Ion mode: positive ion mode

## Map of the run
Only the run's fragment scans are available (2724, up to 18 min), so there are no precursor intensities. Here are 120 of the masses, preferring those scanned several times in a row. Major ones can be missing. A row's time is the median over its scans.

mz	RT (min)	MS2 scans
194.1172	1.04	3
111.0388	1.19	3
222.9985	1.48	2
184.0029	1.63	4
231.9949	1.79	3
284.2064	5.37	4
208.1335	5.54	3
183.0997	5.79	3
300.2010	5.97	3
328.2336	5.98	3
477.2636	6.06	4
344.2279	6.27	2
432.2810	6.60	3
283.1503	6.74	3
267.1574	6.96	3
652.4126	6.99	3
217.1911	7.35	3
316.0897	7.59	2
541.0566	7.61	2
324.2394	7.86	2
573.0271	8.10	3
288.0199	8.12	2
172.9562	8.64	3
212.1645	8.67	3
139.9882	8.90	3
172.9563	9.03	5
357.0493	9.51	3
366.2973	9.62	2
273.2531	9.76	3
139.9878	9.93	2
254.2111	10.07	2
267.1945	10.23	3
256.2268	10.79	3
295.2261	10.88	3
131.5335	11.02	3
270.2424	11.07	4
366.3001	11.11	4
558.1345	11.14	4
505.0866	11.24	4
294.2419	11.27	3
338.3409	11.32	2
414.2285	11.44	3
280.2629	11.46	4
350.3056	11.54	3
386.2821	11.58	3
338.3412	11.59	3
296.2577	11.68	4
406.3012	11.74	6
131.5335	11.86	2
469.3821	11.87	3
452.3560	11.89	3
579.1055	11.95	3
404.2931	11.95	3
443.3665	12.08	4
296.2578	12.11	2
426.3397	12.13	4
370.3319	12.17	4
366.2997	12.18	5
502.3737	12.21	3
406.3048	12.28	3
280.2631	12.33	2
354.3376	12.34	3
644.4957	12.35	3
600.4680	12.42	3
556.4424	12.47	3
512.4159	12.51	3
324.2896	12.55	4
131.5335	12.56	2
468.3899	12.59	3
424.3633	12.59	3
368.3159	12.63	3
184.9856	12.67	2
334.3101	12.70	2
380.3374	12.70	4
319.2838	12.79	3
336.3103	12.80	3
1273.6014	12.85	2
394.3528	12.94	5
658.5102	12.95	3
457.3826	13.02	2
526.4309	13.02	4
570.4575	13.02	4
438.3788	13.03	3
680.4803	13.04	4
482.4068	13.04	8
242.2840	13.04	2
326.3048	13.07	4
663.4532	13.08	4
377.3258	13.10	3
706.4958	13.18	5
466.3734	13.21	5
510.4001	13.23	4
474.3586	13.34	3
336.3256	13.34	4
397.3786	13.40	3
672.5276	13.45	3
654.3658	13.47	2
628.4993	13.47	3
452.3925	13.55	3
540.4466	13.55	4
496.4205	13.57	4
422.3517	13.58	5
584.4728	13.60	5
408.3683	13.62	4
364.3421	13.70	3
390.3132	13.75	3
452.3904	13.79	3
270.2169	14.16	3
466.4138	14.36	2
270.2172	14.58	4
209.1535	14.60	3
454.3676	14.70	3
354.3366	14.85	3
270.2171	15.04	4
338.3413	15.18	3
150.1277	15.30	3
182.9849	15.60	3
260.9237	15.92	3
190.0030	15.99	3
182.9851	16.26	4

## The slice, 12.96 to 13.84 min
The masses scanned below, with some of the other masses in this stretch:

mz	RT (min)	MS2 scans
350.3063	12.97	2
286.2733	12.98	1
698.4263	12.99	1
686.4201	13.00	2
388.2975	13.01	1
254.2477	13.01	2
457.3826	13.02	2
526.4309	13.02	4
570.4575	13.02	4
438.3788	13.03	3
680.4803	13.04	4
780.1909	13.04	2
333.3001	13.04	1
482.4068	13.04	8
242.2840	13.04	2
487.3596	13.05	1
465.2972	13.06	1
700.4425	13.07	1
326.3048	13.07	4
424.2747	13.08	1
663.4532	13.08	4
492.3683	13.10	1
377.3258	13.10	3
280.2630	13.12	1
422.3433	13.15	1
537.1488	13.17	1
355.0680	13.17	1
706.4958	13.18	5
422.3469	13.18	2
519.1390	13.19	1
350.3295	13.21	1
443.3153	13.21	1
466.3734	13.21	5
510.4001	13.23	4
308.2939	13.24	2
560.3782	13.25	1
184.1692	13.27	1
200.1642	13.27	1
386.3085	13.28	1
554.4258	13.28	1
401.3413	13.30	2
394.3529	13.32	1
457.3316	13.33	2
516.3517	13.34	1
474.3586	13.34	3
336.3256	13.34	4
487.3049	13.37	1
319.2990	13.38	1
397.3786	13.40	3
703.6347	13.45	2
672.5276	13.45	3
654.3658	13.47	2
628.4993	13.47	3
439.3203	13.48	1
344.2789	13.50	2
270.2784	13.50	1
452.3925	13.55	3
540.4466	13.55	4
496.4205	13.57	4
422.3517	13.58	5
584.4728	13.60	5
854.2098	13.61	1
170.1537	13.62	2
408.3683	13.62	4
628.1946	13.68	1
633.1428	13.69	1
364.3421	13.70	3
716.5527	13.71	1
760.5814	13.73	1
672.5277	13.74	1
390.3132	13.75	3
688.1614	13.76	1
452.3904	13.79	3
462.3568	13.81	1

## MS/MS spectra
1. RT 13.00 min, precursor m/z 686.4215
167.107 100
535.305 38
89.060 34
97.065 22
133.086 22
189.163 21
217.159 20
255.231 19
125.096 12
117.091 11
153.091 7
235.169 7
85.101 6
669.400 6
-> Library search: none. No formula scored well. Small ions: 125.096 C8H13O+, 97.065 C6H9O+, 89.060 C4H9O2+, 85.101 C6H13+. Commonly read as 89.060 (polyethylene glycol unit), though other structures fit.

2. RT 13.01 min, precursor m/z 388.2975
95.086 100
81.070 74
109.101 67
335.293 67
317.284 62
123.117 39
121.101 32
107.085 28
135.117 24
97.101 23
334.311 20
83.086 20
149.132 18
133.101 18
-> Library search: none. Ranked ion formulas (unconfirmed): C21H43NO3P+, score 0.12. Small ions: 149.132 C11H17+, 135.117 C10H15+, 133.101 C10H13+, 123.117 C9H15+, 121.101 C9H13+, 109.101 C8H13+, 107.085 C8H11+, 97.101 C7H13+, 95.086 C7H11+, 83.086 C6H11+, 81.070 C6H9+.

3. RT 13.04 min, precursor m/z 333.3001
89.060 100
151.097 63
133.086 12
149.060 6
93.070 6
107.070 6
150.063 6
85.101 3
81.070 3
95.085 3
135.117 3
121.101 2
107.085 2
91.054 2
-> Tentatively 2-[2-(2-tridecoxyethoxy)ethoxy]ethanol, CCCCCCCCCCCCCOCCOCCOCCO or a related isomer (C19H40O4, [M+H]+). Confidence 0.50. Likely class: Organooxygen compounds.
Fragment ions:
93.070: C7H9+
107.070: C4H11O3+
151.097: C6H15O4+

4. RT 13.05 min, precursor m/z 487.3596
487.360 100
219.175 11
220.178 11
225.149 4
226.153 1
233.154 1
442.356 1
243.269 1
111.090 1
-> C25H52NaO7+; most likely C25H52O7 as [M+Na]+. No structure assigned. Confidence 0.84. Likely class: Organooxygen compounds. This ion alone may not settle the call.
Fragment ions:
219.175: C15H23O+
225.149: C13H21O3+
233.154: C15H21O2+
243.269: C16H35O+
487.360: C25H52NaO7+ (precursor)

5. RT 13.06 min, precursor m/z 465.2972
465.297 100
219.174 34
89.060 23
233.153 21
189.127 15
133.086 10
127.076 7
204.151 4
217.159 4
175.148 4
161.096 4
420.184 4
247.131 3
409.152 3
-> Possibly a dimer of the ion at 233.153. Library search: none. Ranked ion formulas (unconfirmed): C25H41N2O6+, score 0.12. Small ions: 127.076 C7H11O2+, 89.060 C4H9O2+. Commonly read as 89.060 (polyethylene glycol unit), though other structures fit.

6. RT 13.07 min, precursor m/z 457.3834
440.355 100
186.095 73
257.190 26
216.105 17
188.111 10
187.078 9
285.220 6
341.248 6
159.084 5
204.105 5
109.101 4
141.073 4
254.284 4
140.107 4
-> Best ion formula, uncertain: C26H53N2O2S+. Confidence 0.58.
Fragment ions:
109.101: C8H13+
159.084: C8H15OS+
186.095: C9H16NOS+
187.078: C9H15O2S+
188.111: C9H18NOS+
204.105: C9H18NO2S+
216.105: C10H18NO2S+
440.355: C26H50NO2S+ (NH3 lost)

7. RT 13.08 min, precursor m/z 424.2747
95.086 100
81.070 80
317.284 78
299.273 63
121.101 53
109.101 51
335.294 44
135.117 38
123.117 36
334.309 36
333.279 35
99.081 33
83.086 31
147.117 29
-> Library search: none. No formula scored well. Small ions: 147.117 C11H15+, 135.117 C10H15+, 123.117 C9H15+, 121.101 C9H13+, 109.101 C8H13+, 99.081 C6H11O+, 95.086 C7H11+, 83.086 C6H11+, 81.070 C6H9+.

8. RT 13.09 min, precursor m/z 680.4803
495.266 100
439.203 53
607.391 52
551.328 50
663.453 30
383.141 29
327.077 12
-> [M+NH4]+ of C42H63O4P, probably Tris(2,4-di-tert-butylphenyl)phosphate, CC(C)(C)c1ccc(OP(=O)(Oc2ccc(C(C)(C)C)cc2C(C)(C)C)Oc2ccc(C(C)(C)C)cc2C(C)(C)C)c(C(C)(C)C)c1. Confidence 0.84. Likely class: Organic phosphoric acids and derivatives.
Chance of each structure for C42H63O4P [M+NH4]+:
Tris(2,4-di-tert-butylphenyl)phosphate, CC(C)(C)c1ccc(OP(=O)(Oc2ccc(C(C)(C)C)cc2C(C)(C)C)Oc2ccc(C(C)(C)C)cc2C(C)(C)C)c(C(C)(C)C)c1 (84%)
none of these (16%)
Fragment ions:
327.077: C18H16O4P+
383.141: C22H24O4P+
439.203: C26H32O4P+
495.266: C30H40O4P+
551.328: C34H48O4P+
607.391: C38H56O4P+ (C4H11N lost)
663.453: C42H64O4P+ (NH3 lost)

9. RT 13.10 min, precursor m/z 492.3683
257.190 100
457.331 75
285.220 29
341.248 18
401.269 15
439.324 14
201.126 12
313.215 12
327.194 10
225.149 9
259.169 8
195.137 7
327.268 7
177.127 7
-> C29H50NO5+; most likely C29H46O5 as [M+NH4]+. No structure assigned. Confidence 0.85.
Fragment ions:
177.127: C12H17O+
195.137: C12H19O2+
225.149: C13H21O3+
257.190: C18H25O+
259.169: C17H23O2+
285.220: C20H29O+
327.268: C23H35O+
457.331: C29H45O4+ (H2O + NH3 lost)

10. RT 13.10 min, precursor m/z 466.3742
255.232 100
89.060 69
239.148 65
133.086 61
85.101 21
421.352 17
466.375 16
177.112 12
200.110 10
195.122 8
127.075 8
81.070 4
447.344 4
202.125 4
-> Tentatively CCCCCCCCCCCCCC(=O)OCCOCCOCCOCCOCCO or a related isomer (C24H48O7, [M+NH4]+). Confidence 0.51.
Chance of each structure for C24H48O7 [M+NH4]+:
CCCCCCCCCCCCCC(=O)OCCOCCOCCOCCOCCO (30%)
none of these (70%)
Fragment ions:
85.101: C6H13+
127.075: C7H11O2+
195.122: C8H19O5+
239.148: C10H23O6+
255.232: C16H31O2+
421.352: C23H49O6+ (CH3NO lost)
466.375: C24H52NO7+ (precursor)

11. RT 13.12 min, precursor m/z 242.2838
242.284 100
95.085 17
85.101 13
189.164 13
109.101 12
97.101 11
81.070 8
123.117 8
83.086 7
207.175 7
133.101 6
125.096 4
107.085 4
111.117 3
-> Best ion formula, uncertain: C16H36N+.

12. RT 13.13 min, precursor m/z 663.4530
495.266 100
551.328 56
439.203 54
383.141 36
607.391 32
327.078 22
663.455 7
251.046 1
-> Elutes with scan 8, and the two masses fit one molecule, C42H63O4P, as [M+NH4]+ there and [M+H]+ here. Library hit: Tris(2,4-di-tert-butylphenyl)phosphate; C42H63O4P; [M+H]+; CC(C)(C)c1ccc(OP(=O)(Oc2ccc(C(C)(C)C)cc2C(C)(C)C)Oc2ccc(C(C)(C)C)cc2C(C)(C)C)c(C(C)(C)C)c1.
Fragment ions:
383.141: C22H24O4P+
439.203: C26H32O4P+
495.266: C30H40O4P+
551.328: C34H48O4P+
607.391: C38H56O4P+ (C4H8 lost)
663.455: C42H64O4P+ (precursor)

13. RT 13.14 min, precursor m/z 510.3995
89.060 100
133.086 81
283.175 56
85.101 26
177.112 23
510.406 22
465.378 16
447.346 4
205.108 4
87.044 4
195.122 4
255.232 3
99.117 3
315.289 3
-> C26H56NO8+; most likely C26H52O8 as [M+NH4]+. No structure assigned. Confidence 0.74.
Fragment ions:
85.101: C6H13+
89.060: C4H9O2+
133.086: C6H13O3+
177.112: C8H17O4+
283.175: C12H27O7+
465.378: C25H53O7+ (CH3NO lost)

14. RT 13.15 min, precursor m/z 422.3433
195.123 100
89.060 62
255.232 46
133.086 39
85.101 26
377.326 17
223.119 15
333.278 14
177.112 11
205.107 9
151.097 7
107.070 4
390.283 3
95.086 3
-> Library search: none. No formula scored well. Small ions: 89.060 C4H9O2+, 85.101 C6H13+. Commonly read as 89.060 (polyethylene glycol unit), though other structures fit.

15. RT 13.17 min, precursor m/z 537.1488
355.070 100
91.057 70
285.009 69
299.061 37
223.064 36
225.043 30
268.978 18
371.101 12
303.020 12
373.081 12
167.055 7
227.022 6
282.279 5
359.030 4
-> Likely siloxane background ion. Confidence 0.95.

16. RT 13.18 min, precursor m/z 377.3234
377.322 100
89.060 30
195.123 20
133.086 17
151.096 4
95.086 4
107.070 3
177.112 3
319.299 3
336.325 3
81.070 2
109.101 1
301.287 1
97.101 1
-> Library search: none. No formula scored well. Small ions: 107.070 C4H11O3+, 95.086 C7H11+, 89.060 C4H9O2+, 81.070 C6H9+. Commonly read as 89.060 (polyethylene glycol unit), though other structures fit.

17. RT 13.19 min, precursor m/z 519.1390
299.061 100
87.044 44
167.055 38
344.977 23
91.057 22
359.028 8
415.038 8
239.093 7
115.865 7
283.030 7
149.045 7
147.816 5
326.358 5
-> Likely siloxane background ion. Confidence 0.95.

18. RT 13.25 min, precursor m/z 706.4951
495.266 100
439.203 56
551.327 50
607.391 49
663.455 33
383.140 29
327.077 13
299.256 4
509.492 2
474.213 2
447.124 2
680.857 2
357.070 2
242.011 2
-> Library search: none. Ranked ion formulas (unconfirmed): C46H64N3O3+, score 0.09.

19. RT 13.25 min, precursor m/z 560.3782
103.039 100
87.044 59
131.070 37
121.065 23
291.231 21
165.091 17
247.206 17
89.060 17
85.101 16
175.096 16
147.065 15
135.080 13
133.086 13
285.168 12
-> Tentatively CCCCCCCCCc1ccc(OCCOCCOCCOCCOCCOCCOCC(=O)O)cc1 or a related isomer (C29H50O9, [M+NH4]+). Confidence 0.52.
Chance of each structure for C29H50O9 [M+NH4]+:
CCCCCCCCCc1ccc(OCCOCCOCCOCCOCCOCCOCC(=O)O)cc1 (36%)
CCC(C)CCC(CC)c1ccc(OCCOCCOCCOCCOCCOCCOCC(=O)O)cc1 (8%)
none of these (56%)
Fragment ions:
85.101: C6H13+
87.044: C4H7O2+
89.060: C4H9O2+
103.039: C4H7O3+
121.065: C8H9O+
131.070: C6H11O3+
133.086: C6H13O3+
135.080: C9H11O+
147.065: C6H11O4+
165.091: C10H13O2+
175.096: C8H15O4+
247.206: C17H27O+
285.168: C15H25O5+
291.231: C19H31O2+

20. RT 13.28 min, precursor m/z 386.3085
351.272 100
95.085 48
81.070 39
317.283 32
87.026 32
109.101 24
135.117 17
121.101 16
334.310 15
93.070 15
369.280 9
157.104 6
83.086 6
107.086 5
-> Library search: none. Ranked ion formulas (unconfirmed): C22H44NO2S+, score 0.42. Precursor loses H2O + NH3 to 351.272. Small ions: 135.117 C10H15+, 121.101 C9H13+, 109.101 C8H13+, 107.086 C8H11+, 95.085 C7H11+, 93.070 C7H9+, 83.086 C6H11+, 81.070 C6H9+.

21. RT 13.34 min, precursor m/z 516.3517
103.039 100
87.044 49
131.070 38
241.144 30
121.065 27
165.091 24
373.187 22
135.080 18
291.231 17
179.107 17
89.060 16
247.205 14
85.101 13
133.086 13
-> Tentatively CCCCCCCCCc1ccc(OCCOCCOCCOCCOCCOCC(=O)O)cc1 or a related isomer (C27H46O8, [M+NH4]+). Confidence 0.52.
Chance of each structure for C27H46O8 [M+NH4]+:
CCCCCCCCCc1ccc(OCCOCCOCCOCCOCCOCC(=O)O)cc1 (42%)
CCC(C)CCC(CC)c1ccc(OCCOCCOCCOCCOCCOCC(=O)O)cc1 (8%)
none of these (50%)
Fragment ions:
85.101: C6H13+
87.044: C4H7O2+
103.039: C4H7O3+
121.065: C8H9O+
131.070: C6H11O3+
135.080: C9H11O+
165.091: C10H13O2+
179.107: C11H15O2+
241.144: C13H21O4+
247.205: C17H27O+
291.231: C19H31O2+
373.187: C18H29O8+

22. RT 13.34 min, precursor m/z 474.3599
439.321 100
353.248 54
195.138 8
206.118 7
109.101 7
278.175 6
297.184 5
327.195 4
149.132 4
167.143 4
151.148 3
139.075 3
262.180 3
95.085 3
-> C29H48NO4+; most likely C29H44O4 as [M+NH4]+. No structure assigned. This scan alone may not settle the call. Confidence 0.81.
Fragment ions:
109.101: C8H13+
195.138: C12H19O2+
206.118: C12H16NO2+
278.175: C16H24NO3+
439.321: C29H43O3+ (H2O + NH3 lost)

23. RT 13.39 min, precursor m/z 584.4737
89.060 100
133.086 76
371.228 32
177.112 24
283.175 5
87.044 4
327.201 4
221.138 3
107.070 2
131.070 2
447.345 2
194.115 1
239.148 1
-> Tentatively CCCCCCCCCCCCCCOCCOCCOCCOCCOCCOCCOCCOCCO or a related isomer (C30H62O9, [M+NH4]+). Confidence 0.60.
Fragment ions:
87.044: C4H7O2+
89.060: C4H9O2+
133.086: C6H13O3+
177.112: C8H17O4+
283.175: C12H27O7+
371.228: C16H35O9+

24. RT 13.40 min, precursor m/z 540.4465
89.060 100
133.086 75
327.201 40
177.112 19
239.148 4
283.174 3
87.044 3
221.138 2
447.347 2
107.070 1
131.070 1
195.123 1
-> Tentatively CCCCCCCCCCCCCCOCCOCCOCCOCCOCCOCCOCCO or a related isomer (C28H58O8, [M+NH4]+). Confidence 0.61. Likely class: Organooxygen compounds.
Fragment ions:
327.201: C14H31O8+

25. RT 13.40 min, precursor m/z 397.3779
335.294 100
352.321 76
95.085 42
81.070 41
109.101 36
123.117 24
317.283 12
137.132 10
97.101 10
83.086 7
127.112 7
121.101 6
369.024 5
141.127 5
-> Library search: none. Ranked ion formulas (unconfirmed): C24H49N2O2+, score 0.09. Precursor loses C2H7N to 352.321. Small ions: 137.132 C10H17+, 123.117 C9H15+, 121.101 C9H13+, 109.101 C8H13+, 97.101 C7H13+, 95.085 C7H11+, 83.086 C6H11+, 81.070 C6H9+.

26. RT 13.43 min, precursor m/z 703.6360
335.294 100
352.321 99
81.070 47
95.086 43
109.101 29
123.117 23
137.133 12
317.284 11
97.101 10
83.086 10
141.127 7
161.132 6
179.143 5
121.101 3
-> Best ion formula, uncertain: C44H83N2O4+. Confidence 0.51.
Fragment ions:
81.070: C6H9+
83.086: C6H11+
95.086: C7H11+
97.101: C7H13+
109.101: C8H13+
123.117: C9H15+
137.133: C10H17+
141.127: C9H17O+
161.132: C12H17+
179.143: C12H19O+
317.284: C22H37O+
335.294: C22H39O2+
352.321: C22H42NO2+

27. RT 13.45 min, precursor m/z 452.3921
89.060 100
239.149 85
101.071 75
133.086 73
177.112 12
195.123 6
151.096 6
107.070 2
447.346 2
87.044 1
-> Tentatively CCCCCCCCCCCCCCOCCOCCOCCOCCOCCO or a related isomer (C24H50O6, [M+NH4]+). Confidence 0.68.
Fragment ions:
151.096: C6H15O4+
195.123: C8H19O5+
239.149: C10H23O6+

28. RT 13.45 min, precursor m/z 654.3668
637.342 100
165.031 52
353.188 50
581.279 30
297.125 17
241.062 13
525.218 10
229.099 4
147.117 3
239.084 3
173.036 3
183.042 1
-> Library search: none. Ranked ion formulas (unconfirmed): C28H57NNaO14+, score 0.39. Precursor loses NH3 to 637.342.

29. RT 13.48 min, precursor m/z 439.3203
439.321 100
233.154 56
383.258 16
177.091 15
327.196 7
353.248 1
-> The ion is C29H43O3+. Confidence 1.00.
Fragment ions:
177.091: C11H13O2+
233.154: C15H21O2+
327.196: C21H27O3+
383.258: C25H35O3+ (C4H8 lost)
439.321: C29H43O3+ (precursor)

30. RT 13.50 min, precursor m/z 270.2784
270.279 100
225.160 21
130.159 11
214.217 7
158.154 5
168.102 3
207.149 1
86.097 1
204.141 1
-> C17H36NO+; most likely C17H35NO as [M+H]+. No structure assigned.

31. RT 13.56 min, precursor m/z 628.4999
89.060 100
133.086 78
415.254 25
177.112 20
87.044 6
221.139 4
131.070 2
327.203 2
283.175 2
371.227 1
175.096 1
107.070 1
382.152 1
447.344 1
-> Tentatively CCCCCCCCCCCCCCOCCOCCOCCOCCOCCOCCOCCOCCOCCO or a related isomer (C32H66O10, [M+NH4]+). Confidence 0.66.
Fragment ions:
87.044: C4H7O2+
89.060: C4H9O2+
133.086: C6H13O3+
177.112: C8H17O4+
221.139: C10H21O5+
415.254: C18H39O10+

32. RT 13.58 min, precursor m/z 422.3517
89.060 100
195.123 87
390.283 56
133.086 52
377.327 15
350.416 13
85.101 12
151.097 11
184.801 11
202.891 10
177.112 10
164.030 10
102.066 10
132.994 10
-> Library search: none. No formula scored well. Small ions: 102.066 C3H8N3O+, 89.060 C4H9O2+, 85.101 C6H13+. Commonly read as 89.060 (polyethylene glycol unit), though other structures fit.

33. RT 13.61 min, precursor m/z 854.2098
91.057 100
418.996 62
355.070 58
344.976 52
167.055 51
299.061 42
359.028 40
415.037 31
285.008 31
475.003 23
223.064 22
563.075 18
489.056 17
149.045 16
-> Likely siloxane background ion. Confidence 0.95.

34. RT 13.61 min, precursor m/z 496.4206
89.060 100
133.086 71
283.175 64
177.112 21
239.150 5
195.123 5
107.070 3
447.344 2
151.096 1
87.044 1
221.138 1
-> C26H58NO7+; most likely C26H54O7 as [M+NH4]+. No structure assigned. Confidence 0.92.
Fragment ions:
195.123: C8H19O5+
239.150: C10H23O6+
283.175: C12H27O7+

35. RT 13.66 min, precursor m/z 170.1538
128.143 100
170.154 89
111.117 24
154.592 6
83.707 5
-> C10H20NO+; most likely C10H19NO as [M+H]+. No structure assigned. Confidence 0.92.
Fragment ions:
111.117: C8H15+ (C2H5NO lost)
128.143: C8H18N+ (C2H2O lost)
170.154: C10H20NO+ (precursor)

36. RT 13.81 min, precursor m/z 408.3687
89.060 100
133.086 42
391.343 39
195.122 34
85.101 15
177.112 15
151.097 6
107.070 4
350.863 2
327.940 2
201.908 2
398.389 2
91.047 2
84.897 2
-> Tentatively 2-[2-[2-(2-tetradecoxyethoxy)ethoxy]ethoxy]ethanol, CCCCCCCCCCCCCCOCCOCCOCCOCCO or a related isomer (C22H46O5, [M+NH4]+). Confidence 0.68. Likely class: Organooxygen compounds.
Fragment ions:
85.101: C6H13+
151.097: C6H15O4+
195.122: C8H19O5+
391.343: C22H47O5+ (NH3 lost)

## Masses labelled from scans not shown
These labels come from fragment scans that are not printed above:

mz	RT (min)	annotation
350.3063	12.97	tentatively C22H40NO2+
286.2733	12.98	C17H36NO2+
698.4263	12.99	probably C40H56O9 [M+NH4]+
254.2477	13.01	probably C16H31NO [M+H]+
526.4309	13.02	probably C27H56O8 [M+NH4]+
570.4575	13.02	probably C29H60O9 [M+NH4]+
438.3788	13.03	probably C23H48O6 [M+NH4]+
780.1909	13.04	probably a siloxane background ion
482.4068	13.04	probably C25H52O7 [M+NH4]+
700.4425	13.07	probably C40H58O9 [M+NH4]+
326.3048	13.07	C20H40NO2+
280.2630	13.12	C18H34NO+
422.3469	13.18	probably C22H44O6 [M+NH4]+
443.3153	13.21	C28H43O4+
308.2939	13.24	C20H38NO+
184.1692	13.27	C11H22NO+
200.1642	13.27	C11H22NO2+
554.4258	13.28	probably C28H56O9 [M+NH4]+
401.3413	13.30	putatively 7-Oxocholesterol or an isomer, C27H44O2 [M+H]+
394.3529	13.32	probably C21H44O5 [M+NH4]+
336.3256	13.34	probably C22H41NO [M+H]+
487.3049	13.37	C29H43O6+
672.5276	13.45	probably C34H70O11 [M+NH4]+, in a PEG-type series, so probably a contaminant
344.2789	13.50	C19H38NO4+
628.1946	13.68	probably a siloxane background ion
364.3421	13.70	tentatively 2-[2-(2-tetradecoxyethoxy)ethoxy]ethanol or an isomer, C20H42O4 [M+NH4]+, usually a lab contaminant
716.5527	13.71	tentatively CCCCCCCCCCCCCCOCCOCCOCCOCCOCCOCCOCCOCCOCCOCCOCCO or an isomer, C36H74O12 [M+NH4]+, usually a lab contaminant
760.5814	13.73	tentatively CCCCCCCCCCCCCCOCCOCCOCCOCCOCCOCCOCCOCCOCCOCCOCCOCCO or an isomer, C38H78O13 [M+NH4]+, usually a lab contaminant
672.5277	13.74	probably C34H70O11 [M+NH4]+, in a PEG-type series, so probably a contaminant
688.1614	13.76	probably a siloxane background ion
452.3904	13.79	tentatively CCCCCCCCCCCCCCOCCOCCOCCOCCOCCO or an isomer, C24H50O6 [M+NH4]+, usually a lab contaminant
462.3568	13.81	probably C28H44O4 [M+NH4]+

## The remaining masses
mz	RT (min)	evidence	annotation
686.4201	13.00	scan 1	unknown
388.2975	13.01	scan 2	unknown
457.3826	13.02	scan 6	tentatively C26H53N2O2S+
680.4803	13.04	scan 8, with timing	probably [M+NH4]+ of the molecule that gives 663.4532 (putatively Tris(2,4-di-tert-butylphenyl)phosphate), usually a lab contaminant
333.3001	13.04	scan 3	tentatively 2-[2-(2-tridecoxyethoxy)ethoxy]ethanol or an isomer, C19H40O4 [M+H]+, usually a lab contaminant
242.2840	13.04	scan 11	tentatively C16H36N+
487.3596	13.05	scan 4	probably C25H52O7 [M+Na]+
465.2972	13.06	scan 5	unknown
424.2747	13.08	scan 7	unknown
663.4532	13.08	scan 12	putatively Tris(2,4-di-tert-butylphenyl)phosphate, C42H63O4P [M+H]+, usually a lab contaminant
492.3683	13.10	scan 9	probably C29H46O5 [M+NH4]+
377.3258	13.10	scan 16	unknown
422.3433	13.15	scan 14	unknown
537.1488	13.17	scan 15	probably a siloxane background ion
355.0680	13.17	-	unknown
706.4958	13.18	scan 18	unknown
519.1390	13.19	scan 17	probably a siloxane background ion
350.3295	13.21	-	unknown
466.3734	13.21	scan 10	tentatively CCCCCCCCCCCCCC(=O)OCCOCCOCCOCCOCCO or an isomer, C24H48O7 [M+NH4]+, usually a lab contaminant
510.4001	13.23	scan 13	probably C26H52O8 [M+NH4]+
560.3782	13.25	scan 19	tentatively CCCCCCCCCc1ccc(OCCOCCOCCOCCOCCOCCOCC(=O)O)cc1 or an isomer, C29H50O9 [M+NH4]+, usually a lab contaminant
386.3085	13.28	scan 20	unknown
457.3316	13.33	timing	probably [M+H]+ of the molecule that gives 474.3586 (C29H44O4)
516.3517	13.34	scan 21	tentatively CCCCCCCCCc1ccc(OCCOCCOCCOCCOCCOCC(=O)O)cc1 or an isomer, C27H46O8 [M+NH4]+, usually a lab contaminant
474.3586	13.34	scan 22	probably C29H44O4 [M+NH4]+
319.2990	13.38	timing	probably [M+H-NH3]+ of the molecule that gives 336.3256 (C22H41NO)
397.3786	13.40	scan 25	unknown
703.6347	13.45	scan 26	tentatively C44H83N2O4+
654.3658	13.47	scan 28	unknown
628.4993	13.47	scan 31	tentatively CCCCCCCCCCCCCCOCCOCCOCCOCCOCCOCCOCCOCCOCCO or an isomer, C32H66O10 [M+NH4]+, usually a lab contaminant
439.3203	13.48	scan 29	C29H43O3+
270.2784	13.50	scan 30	probably C17H35NO [M+H]+
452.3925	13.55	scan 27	tentatively CCCCCCCCCCCCCCOCCOCCOCCOCCOCCO or an isomer, C24H50O6 [M+NH4]+, usually a lab contaminant
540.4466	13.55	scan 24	tentatively CCCCCCCCCCCCCCOCCOCCOCCOCCOCCOCCOCCO or an isomer, C28H58O8 [M+NH4]+, usually a lab contaminant
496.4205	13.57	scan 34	probably C26H54O7 [M+NH4]+, in a PEG-type series, so probably a contaminant
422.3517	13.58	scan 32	unknown
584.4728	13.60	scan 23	tentatively CCCCCCCCCCCCCCOCCOCCOCCOCCOCCOCCOCCOCCO or an isomer, C30H62O9 [M+NH4]+, usually a lab contaminant
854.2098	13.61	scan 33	probably a siloxane background ion
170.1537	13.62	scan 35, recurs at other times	probably C10H19NO [M+H]+ (perhaps background, or a peak's tail)
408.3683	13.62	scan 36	tentatively 2-[2-[2-(2-tetradecoxyethoxy)ethoxy]ethoxy]ethanol or an isomer, C22H46O5 [M+NH4]+, usually a lab contaminant
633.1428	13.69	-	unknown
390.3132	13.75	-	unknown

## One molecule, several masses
- At 13.08 min, 2 masses probably come from one molecule, putatively Tris(2,4-di-tert-butylphenyl)phosphate (C42H63O4P), usually a lab contaminant: 663.4532 [M+H]+ and 680.4803 [M+NH4]+.
- At 13.34 min, 2 masses probably come from one molecule, C29H44O4: 474.3586 [M+NH4]+ and 457.3316 [M+H]+.
- At 13.34 min, 2 masses probably come from one molecule, C22H41NO: 336.3256 [M+H]+ and 319.2990 [M+H-NH3]+.